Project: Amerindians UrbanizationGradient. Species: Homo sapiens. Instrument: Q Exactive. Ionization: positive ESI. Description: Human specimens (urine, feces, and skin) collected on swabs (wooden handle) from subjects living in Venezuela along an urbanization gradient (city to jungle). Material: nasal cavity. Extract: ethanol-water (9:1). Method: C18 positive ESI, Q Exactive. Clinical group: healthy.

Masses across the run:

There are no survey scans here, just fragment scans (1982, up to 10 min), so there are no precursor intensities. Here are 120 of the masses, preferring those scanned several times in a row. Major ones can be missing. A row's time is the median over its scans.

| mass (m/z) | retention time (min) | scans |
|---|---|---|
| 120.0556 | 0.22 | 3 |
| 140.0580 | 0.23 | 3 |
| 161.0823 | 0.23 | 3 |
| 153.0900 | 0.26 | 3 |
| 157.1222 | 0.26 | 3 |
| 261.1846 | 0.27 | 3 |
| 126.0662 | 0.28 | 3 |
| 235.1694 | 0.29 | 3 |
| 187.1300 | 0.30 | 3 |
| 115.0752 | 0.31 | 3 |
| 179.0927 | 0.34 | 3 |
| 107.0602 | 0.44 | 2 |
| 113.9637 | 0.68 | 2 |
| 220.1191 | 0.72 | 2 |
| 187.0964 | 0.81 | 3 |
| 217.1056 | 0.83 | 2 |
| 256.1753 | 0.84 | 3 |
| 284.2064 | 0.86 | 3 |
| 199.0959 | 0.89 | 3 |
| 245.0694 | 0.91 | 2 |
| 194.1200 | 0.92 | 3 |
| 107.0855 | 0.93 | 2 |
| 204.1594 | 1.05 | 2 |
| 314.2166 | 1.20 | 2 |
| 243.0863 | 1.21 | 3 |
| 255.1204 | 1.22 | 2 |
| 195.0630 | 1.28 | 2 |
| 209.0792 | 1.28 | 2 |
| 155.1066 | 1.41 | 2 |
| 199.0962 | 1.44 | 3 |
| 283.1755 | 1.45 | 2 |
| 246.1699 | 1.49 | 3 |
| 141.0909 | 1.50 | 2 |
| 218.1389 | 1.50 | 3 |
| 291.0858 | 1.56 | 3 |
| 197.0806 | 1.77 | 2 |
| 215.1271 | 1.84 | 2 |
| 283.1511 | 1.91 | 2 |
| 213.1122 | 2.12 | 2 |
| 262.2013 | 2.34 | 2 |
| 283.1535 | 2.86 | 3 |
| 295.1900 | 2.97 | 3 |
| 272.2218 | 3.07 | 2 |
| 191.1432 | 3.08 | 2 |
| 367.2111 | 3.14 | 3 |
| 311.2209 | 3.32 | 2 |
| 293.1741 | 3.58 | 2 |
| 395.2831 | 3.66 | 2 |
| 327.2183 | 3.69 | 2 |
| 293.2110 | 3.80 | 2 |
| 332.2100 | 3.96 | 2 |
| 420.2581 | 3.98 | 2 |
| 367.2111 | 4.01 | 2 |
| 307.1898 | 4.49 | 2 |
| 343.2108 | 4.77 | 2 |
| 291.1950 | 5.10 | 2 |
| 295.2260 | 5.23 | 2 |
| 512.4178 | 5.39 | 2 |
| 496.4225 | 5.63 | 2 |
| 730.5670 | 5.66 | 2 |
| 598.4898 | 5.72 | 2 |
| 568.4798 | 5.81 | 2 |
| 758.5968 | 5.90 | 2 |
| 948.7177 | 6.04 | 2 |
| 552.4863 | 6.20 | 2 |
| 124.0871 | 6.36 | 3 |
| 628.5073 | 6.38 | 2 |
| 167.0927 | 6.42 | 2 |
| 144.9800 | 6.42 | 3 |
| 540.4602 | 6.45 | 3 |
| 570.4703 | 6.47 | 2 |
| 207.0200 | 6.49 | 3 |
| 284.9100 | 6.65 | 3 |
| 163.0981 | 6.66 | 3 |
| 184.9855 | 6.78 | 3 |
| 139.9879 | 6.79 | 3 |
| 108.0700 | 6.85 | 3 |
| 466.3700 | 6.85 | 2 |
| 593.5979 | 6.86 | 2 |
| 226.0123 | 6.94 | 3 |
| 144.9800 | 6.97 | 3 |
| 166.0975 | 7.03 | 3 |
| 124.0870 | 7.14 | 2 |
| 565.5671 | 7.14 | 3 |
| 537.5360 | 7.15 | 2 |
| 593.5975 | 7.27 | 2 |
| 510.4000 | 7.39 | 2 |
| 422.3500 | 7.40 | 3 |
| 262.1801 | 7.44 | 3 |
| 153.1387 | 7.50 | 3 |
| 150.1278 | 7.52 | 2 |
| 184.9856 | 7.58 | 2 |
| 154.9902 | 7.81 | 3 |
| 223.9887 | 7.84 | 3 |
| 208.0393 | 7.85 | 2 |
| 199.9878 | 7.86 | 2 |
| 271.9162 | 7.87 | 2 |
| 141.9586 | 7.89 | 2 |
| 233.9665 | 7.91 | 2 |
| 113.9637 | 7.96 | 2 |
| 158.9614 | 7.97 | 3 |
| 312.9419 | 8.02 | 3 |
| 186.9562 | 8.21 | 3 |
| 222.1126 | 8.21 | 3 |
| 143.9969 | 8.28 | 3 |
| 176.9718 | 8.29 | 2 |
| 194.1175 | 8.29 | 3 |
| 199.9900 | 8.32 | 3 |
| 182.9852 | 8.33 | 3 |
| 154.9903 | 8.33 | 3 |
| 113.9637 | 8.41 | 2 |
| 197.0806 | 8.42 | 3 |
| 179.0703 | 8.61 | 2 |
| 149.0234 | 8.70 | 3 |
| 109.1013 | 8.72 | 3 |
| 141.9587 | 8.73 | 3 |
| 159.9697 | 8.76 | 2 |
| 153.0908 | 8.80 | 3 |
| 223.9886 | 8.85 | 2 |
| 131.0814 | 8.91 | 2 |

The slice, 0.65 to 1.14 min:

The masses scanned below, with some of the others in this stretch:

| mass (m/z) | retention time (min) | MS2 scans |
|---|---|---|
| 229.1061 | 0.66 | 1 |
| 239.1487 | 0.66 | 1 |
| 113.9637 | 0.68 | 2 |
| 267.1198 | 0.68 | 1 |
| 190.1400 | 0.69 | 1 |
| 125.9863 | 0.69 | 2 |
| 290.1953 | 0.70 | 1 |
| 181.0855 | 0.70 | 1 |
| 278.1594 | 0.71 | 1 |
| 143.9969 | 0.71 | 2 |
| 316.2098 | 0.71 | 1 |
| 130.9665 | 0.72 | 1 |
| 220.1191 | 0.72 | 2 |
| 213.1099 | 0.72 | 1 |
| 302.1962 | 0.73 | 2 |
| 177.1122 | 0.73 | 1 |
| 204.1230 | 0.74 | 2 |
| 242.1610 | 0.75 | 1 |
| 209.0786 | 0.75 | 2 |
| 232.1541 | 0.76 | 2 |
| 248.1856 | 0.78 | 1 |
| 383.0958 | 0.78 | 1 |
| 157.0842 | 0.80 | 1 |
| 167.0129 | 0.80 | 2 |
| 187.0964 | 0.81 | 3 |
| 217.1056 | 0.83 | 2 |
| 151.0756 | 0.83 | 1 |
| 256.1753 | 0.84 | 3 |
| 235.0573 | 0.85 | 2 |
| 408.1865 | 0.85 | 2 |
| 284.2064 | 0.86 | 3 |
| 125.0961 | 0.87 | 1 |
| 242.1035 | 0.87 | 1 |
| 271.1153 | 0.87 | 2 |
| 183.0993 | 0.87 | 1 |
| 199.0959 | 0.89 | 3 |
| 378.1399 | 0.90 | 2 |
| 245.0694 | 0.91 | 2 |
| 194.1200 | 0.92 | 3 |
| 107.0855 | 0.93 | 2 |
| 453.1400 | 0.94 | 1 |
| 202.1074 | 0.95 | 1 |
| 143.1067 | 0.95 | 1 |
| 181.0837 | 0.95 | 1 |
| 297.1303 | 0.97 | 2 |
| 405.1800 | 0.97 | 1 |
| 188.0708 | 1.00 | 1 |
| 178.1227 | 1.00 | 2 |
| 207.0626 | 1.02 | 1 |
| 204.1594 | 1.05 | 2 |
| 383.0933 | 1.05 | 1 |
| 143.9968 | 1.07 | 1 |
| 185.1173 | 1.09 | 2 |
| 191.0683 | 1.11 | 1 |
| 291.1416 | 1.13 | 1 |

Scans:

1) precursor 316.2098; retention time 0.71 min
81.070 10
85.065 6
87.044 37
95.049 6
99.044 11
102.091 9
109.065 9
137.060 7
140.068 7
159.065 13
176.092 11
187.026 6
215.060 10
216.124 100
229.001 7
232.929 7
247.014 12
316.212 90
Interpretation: Fragments with one fitting formula: 109.065 C7H9O+, 102.091 C5H12NO+, 95.049 C6H7O+, 87.044 C4H7O2+, 85.065 C5H9O+, 81.070 C6H9+.

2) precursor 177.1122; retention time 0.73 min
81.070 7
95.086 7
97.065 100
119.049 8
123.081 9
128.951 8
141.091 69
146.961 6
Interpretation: Ion C8H17O4+, likely [M+H]+ of C8H16O4; structure open. (p = 0.96).
Peak assignments:
- 141.091 C8H13O2+ loss of 2 H2O
- 97.065 C6H9O+
- 95.086 C7H11+
- 81.070 C6H9+
Candidates for C8H16O4 [M+H]+, with the chance of each:
- CC(O)C1(O)CCC(O)OC1C (in silico): 18%
- 2,3-Dihydropyrenophorolic acid, CC(O)CCC(O)CCC(=O)O: 4%
- something else: 78%

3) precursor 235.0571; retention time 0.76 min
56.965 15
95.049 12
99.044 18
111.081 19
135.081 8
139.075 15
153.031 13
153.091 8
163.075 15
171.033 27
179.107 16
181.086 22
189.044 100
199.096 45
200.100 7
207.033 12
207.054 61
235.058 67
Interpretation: Ion formula probably C10H12NaO5+. A better scan would help confirm this. Much of the strong signal is not assigned to this ion.

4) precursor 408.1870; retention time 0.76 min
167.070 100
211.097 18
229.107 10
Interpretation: [M+NH4]+ of C17H26O10; a weak lead is COc1cc(CC(O)CO)cc(OC)c1OC1OC(CO)C(O)C(O)C1O or something close to it. (p = 0.52).
Peak assignments:
- 229.107 C11H17O5+
- 211.097 C11H15O4+
- 167.070 C9H11O3+

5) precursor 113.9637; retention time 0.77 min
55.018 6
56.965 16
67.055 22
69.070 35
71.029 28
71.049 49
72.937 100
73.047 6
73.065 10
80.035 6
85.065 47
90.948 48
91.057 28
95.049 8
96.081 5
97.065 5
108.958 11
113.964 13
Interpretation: No annotation.

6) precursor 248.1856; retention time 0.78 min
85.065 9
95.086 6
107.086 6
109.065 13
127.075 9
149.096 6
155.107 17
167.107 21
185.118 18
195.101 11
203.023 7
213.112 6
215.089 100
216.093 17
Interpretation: Ion C12H26NO4+, likely [M+NH4]+ of C12H22O4; structure open.

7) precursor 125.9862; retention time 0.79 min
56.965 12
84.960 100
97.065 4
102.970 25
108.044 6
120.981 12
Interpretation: Reads as calcium adduct ion (CaC3H4NO2+). (p = 0.65)

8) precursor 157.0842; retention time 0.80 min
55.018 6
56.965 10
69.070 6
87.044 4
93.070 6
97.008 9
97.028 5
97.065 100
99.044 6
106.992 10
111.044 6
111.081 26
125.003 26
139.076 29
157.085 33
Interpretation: Ion formula probably C6H14NaO3+. This spectrum alone may not be enough to confirm it. (p = 0.71).
Peak assignments:
- 157.085 C6H14NaO3+ (precursor)
- 97.065 C6H9O+
- 87.044 C4H7O2+
- 69.070 C5H9+
- 55.018 C3H3O+

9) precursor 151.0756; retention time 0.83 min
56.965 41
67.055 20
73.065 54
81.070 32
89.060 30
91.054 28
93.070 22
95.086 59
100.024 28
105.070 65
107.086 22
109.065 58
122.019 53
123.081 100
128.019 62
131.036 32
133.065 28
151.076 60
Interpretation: The ion is C9H11O2+.

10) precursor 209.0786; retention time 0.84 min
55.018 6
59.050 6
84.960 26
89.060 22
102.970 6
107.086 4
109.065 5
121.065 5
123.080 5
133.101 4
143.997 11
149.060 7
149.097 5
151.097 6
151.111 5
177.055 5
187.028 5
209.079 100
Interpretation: The ion is C9H14NaO4+. Another ion of the same compound would help confirm this.

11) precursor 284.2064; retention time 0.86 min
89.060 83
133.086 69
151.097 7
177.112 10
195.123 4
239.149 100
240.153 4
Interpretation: Tentatively 3,6,9,12,15-Pentaoxaheptadecan-1-ol, CCOCCOCCOCCOCCOCCO (C12H26O6, [M+NH4]+). (p = 0.55).
Peak assignments:
- 239.149 C10H23O6+ loss of C2H7N
- 195.123 C8H19O5+ loss of C4H11NO
- 151.097 C6H15O4+
- 133.086 C6H13O3+
- 89.060 C4H9O2+
Candidates for C12H26O6 [M+NH4]+, with the chance of each:
- 3,6,9,12,15-Pentaoxaheptadecan-1-ol, CCOCCOCCOCCOCCOCCO: 55%
- something else: 45%

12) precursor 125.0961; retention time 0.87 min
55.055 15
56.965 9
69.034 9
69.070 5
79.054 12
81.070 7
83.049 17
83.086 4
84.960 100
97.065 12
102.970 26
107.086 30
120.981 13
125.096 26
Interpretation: Ion formula probably C8H13O+. May be an in-source fragment. Much of the strong signal is not assigned to this ion.

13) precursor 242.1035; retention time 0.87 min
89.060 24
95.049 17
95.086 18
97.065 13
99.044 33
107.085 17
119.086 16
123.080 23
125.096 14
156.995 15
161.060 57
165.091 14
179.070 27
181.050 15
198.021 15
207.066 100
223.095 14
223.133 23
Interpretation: Precursor loses H2O + NH3 to 207.066. Fragments with one fitting formula: 119.086 C9H11+, 107.085 C8H11+, 97.065 C6H9O+, 95.086 C7H11+, 89.060 C4H9O2+. Possible markers: 89.060 (polyethylene glycol unit). Tentative formulas, best first: C11H16NO5+ 0.21.

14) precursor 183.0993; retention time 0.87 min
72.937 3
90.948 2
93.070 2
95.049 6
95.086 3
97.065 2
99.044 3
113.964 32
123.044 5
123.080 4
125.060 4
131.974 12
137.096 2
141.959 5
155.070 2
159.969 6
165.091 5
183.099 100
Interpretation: Fragments with one fitting formula: 125.060 C7H9O2+, 123.044 C7H7O2+.

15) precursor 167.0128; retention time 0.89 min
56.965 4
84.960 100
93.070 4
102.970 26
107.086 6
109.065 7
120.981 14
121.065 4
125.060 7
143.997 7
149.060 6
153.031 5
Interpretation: Reads as calcium adduct ion (CaC5H7N2O2+). (p = 0.83)

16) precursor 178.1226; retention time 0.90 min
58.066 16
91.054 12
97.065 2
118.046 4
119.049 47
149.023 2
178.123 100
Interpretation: Ion C11H16NO+, likely [M+H]+ of C11H15NO; structure open. A better scan would help confirm this. (p = 0.89).
Peak assignments:
- 178.123 C11H16NO+ (precursor)
- 119.049 C8H7O+ loss of C3H9N
- 97.065 C6H9O+ loss of C5H7N
- 91.054 C7H7+ loss of C4H9NO
- 58.066 C3H8N+

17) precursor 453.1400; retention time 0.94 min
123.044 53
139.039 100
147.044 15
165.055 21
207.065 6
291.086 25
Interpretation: [M+H]+ of C21H24O11; a weak lead is Catechin 7-O-glucopyranoside, OCC1OC(Oc2cc(O)c3c(c2)OC(c2ccc(O)c(O)c2)C(O)C3)C(O)C(O)C1O or something close to it. (p = 0.50). Likely class: Flavonoids.
Peak assignments:
- 291.086 C15H15O6+
- 207.065 C11H11O4+
- 165.055 C9H9O3+
- 147.044 C9H7O2+
- 139.039 C7H7O3+
- 123.044 C7H7O2+

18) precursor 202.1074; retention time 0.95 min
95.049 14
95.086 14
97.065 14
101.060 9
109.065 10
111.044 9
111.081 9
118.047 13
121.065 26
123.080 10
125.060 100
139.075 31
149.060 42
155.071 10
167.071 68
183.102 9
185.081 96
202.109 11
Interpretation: The ion is C9H16NO4+. (p = 1.00).
Peak assignments:
- 202.109 C9H16NO4+ (precursor)
- 185.081 C9H13O4+ loss of NH3
- 167.071 C9H11O3+ loss of H2O + NH3
- 155.071 C8H11O3+ loss of CH5NO
- 149.060 C9H9O2+ loss of 2 H2O + NH3
- 139.075 C8H11O2+ loss of CH5NO2
- 125.060 C7H9O2+ loss of C2H7NO2
- 121.065 C8H9O+
- 111.081 C7H11O+ loss of C2H5NO3
- 111.044 C6H7O2+ loss of C3H9NO2
- 109.065 C7H9O+ loss of C2H7NO3
- 101.060 C5H9O2+
- 97.065 C6H9O+
- 95.086 C7H11+
- 95.049 C6H7O+

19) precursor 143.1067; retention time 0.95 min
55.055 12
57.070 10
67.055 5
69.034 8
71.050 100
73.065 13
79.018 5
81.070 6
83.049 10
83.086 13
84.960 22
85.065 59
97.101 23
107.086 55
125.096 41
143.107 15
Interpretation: Ion C8H15O2+, likely [M+H]+ of C8H14O2; structure open. (p = 0.89).
Peak assignments:
- 143.107 C8H15O2+ (precursor)
- 107.086 C8H11+ loss of 2 H2O
- 97.101 C7H13+ loss of CH2O2
- 85.065 C5H9O+ loss of C3H6O
- 83.086 C6H11+ loss of C2H4O2
- 83.049 C5H7O+ loss of C3H8O
- 81.070 C6H9+ loss of C2H6O2
- 73.065 C4H9O+ loss of C4H6O
- 71.050 C4H7O+ loss of C4H8O
- 69.034 C4H5O+ loss of C4H10O
- 67.055 C5H7+ loss of C3H8O2
- 57.070 C4H9+ loss of C4H6O2
- 55.055 C4H7+ loss of C4H8O2

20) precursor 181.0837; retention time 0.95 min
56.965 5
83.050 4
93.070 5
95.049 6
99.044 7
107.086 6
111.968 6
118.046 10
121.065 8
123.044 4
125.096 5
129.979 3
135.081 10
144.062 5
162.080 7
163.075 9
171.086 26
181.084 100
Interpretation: Ion formula probably C8H14NaO3+. This spectrum alone may not be enough to confirm it.

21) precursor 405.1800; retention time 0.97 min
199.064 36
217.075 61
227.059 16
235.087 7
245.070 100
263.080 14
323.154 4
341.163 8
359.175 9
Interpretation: Tentative formulas, best first: C16H29N4O6S+ 0.30.

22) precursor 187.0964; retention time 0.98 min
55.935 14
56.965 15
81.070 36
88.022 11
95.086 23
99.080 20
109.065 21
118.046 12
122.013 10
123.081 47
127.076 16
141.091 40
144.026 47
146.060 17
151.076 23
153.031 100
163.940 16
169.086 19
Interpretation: Ion C9H15O4+, likely [M+H]+ of C9H14O4; structure open. (p = 0.96).
Peak assignments:
- 169.086 C9H13O3+ loss of H2O
- 151.076 C9H11O2+ loss of 2 H2O
- 141.091 C8H13O2+ loss of CH2O2
- 127.076 C7H11O2+ loss of C2H4O2
- 109.065 C7H9O+ loss of C2H6O3
- 99.080 C6H11O+ loss of C3H4O3
- 95.086 C7H11+ loss of C2H4O4
- 81.070 C6H9+

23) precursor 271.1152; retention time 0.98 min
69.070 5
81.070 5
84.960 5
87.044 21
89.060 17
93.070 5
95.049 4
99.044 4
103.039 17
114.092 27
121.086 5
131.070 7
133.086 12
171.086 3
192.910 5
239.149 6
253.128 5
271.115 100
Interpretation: Ion C11H20NaO6+, likely [M+Na]+ of C11H20O6; structure open. A better scan would help confirm this. (p = 0.75).
Peak assignments:
- 271.115 C11H20NaO6+ (precursor)
- 133.086 C6H13O3+
- 131.070 C6H11O3+
- 103.039 C4H7O3+
- 99.044 C5H7O2+
- 95.049 C6H7O+
- 93.070 C7H9+
- 89.060 C4H9O2+
- 87.044 C4H7O2+
- 81.070 C6H9+
- 69.070 C5H9+

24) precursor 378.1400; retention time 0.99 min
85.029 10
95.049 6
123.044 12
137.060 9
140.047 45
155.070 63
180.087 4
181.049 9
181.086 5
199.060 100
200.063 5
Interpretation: Glucosyringic acid, COc1cc(C(=O)O)cc(OC)c1OC1OC(CO)C(O)C(O)C1O or a close isomer (C15H20O10, [M+NH4]+). (p = 0.94).
Peak assignments:
- 199.060 C9H11O5+
- 181.086 C10H13O3+
- 181.049 C9H9O4+
- 180.087 C6H14NO5+
- 155.070 C8H11O3+
- 140.047 C7H8O3+•
- 137.060 C8H9O2+
- 123.044 C7H7O2+
- 95.049 C6H7O+
- 85.029 C4H5O2+
Candidates for C15H20O10 [M+NH4]+, with the chance of each:
- Glucosyringic acid, COc1cc(C(=O)O)cc(OC)c1OC1OC(CO)C(O)C(O)C1O: 40%
- Benzoic acid + 1O, 2MeO, O-Hex, COc1cc(C(=O)OC2OC(CO)C(O)C(O)C2O)cc(OC)c1O: 12%
- something else: 48%

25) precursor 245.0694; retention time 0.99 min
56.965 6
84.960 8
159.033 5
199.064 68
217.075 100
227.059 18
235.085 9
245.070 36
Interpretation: Reads as metal adduct ion. (p = 0.85)

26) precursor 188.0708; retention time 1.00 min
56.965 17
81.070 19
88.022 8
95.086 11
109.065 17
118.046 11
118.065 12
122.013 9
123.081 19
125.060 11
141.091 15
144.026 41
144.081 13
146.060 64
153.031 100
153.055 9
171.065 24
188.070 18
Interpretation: Ion formula probably C11H10NO2+.

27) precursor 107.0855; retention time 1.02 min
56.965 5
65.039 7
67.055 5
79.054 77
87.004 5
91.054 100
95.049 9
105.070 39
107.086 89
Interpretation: The ion is C8H11+. (p = 1.00).
Peak assignments:
- 107.086 C8H11+ (precursor)
- 91.054 C7H7+ loss of CH4
- 79.054 C6H7+ loss of C2H4
- 67.055 C5H7+ loss of C3H4
- 65.039 C5H5+ loss of C3H6

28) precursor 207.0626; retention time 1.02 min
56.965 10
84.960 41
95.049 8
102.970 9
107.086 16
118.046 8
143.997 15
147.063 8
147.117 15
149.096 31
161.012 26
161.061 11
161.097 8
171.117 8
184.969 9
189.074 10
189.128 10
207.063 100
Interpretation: The ion is C9H12NaO4+. Another ion of the same compound would help confirm this.

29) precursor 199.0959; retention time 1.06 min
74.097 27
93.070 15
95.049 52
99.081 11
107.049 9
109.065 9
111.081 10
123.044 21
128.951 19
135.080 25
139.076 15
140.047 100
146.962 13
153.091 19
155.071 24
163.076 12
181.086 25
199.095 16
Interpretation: Ion C10H15O4+, likely [M+H]+ of C10H14O4; structure open. A better scan would help confirm this. (p = 0.84).
Peak assignments:
- 199.095 C10H15O4+ (precursor)
- 181.086 C10H13O3+ loss of H2O
- 163.076 C10H11O2+ loss of 2 H2O
- 155.071 C8H11O3+ loss of C2H4O
- 153.091 C9H13O2+ loss of CH2O2
- 140.047 C7H8O3+•
- 139.076 C8H11O2+ loss of C2H4O2
- 135.080 C9H11O+ loss of CH2O2 + H2O
- 123.044 C7H7O2+ loss of C3H8O2
- 111.081 C7H11O+ loss of C3H4O3
- 109.065 C7H9O+ loss of C3H6O3
- 107.049 C7H7O+ loss of C3H8O3
- 99.081 C6H11O+
- 95.049 C6H7O+
- 93.070 C7H9+
Candidates for C10H14O4 [M+H]+, with the chance of each:
- 1-(2-methyl-5-oxooxolan-2-yl)pentane-1,4-dione, CC(=O)CCC(=O)C1(C)CCC(=O)O1: 18%
- CC1C2OC3(C)CC(=O)C1CC3(O)O2: 5%
- decane-2,3,8,9-tetrone, CC(=O)C(=O)CCCCC(=O)C(C)=O: 3%
- 2-(3-carboxy-2-hydroxypropyl)-3-methyl-2-cyclopentenone, CC1=C(CC(O)CC(=O)O)C(=O)CC1: 3%
- something else: 71%

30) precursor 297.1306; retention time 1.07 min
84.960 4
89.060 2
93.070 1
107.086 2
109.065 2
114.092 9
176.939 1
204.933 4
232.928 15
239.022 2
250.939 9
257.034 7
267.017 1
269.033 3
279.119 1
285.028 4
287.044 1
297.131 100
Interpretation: Reads as inorganic or metal-containing ion. A better scan would help confirm this. (p = 0.78)

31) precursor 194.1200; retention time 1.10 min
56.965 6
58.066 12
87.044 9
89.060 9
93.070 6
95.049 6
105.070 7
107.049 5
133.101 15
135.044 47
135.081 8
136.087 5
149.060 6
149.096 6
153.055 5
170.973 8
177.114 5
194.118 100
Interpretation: Fragments with one fitting formula: 89.060 C4H9O2+, 58.066 C3H8N+. Possible markers: 89.060 (polyethylene glycol unit).

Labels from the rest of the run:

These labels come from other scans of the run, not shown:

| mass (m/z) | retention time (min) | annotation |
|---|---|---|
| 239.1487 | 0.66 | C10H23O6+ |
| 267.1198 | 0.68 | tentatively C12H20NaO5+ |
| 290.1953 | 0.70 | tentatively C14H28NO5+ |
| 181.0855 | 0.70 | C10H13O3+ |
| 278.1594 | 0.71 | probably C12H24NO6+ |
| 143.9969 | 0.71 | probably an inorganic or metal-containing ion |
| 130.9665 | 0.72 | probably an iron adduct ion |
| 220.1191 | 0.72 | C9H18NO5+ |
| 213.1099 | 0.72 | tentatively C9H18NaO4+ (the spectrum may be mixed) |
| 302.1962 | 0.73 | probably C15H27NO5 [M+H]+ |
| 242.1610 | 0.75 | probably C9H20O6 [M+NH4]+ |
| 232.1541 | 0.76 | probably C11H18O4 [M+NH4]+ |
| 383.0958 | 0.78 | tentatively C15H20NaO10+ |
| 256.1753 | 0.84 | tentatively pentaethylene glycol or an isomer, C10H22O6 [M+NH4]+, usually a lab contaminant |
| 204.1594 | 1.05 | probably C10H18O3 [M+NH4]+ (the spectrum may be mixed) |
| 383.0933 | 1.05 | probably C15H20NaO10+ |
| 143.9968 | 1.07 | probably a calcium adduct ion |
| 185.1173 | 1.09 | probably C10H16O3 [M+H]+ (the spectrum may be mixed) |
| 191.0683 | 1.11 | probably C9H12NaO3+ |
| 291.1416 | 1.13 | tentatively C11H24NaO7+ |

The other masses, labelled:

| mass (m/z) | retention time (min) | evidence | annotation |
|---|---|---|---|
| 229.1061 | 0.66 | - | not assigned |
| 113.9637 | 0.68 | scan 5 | not assigned |
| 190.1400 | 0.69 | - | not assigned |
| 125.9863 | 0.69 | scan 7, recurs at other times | probably a calcium adduct ion (perhaps background, or a peak's tail) |
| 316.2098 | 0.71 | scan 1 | not assigned |
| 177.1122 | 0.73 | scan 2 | probably C8H16O4 [M+H]+ |
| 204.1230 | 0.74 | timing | probably [M+NH4]+ of the molecule that gives 187.0964 (C9H14O4) |
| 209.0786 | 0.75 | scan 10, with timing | probably [M+Na]+ of the molecule that gives 187.0964 (C9H14O4) |
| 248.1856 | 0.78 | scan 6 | probably C12H22O4 [M+NH4]+ |
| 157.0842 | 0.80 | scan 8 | tentatively C6H14NaO3+ |
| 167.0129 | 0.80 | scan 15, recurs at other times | probably a calcium adduct ion (perhaps background, or a peak's tail) |
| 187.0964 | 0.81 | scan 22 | probably C9H14O4 [M+H]+ |
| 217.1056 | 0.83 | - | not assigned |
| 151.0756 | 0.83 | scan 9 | probably C9H11O2+ |
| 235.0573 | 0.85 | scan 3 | tentatively C10H12NaO5+ (the spectrum may be mixed) |
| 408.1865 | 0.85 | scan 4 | tentatively COc1cc(CC(O)CO)cc(OC)c1OC1OC(CO)C(O)C(O)C1O or an isomer, C17H26O10 [M+NH4]+ |
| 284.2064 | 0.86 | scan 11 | tentatively 3,6,9,12,15-Pentaoxaheptadecan-1-ol, C12H26O6 [M+NH4]+, usually a lab contaminant |
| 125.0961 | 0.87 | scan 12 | tentatively C8H13O+ (the spectrum may be mixed) |
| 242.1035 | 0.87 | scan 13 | not assigned |
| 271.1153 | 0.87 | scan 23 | probably C11H20O6 [M+Na]+ |
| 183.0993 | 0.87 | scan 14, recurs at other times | not assigned (perhaps background, or a peak's tail) |
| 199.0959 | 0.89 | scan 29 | probably C10H14O4 [M+H]+ |
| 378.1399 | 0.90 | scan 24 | Glucosyringic acid or an isomer, C15H20O10 [M+NH4]+ |
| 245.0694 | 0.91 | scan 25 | probably a metal adduct ion |
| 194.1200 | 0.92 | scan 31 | not assigned |
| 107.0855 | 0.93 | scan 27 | C8H11+ |
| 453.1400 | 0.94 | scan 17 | tentatively Catechin 7-O-glucopyranoside or an isomer, C21H24O11 [M+H]+ |
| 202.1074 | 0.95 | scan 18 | C9H16NO4+ |
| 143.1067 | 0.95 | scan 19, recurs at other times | probably C8H14O2 [M+H]+ (perhaps background, or a peak's tail) |
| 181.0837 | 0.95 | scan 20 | tentatively C8H14NaO3+ |
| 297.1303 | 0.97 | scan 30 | probably an inorganic or metal-containing ion |
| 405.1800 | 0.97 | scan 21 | not assigned |
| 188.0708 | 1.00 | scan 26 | tentatively C11H10NO2+ |
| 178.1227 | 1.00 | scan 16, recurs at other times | probably C11H15NO [M+H]+ (perhaps background, or a peak's tail) |
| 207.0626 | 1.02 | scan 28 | probably C9H12NaO4+ |

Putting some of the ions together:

- At 0.81 min, 3 masses probably come from one molecule, C9H14O4: 187.0964 [M+H]+, 209.0786 [M+Na]+ and 204.1230 [M+NH4]+.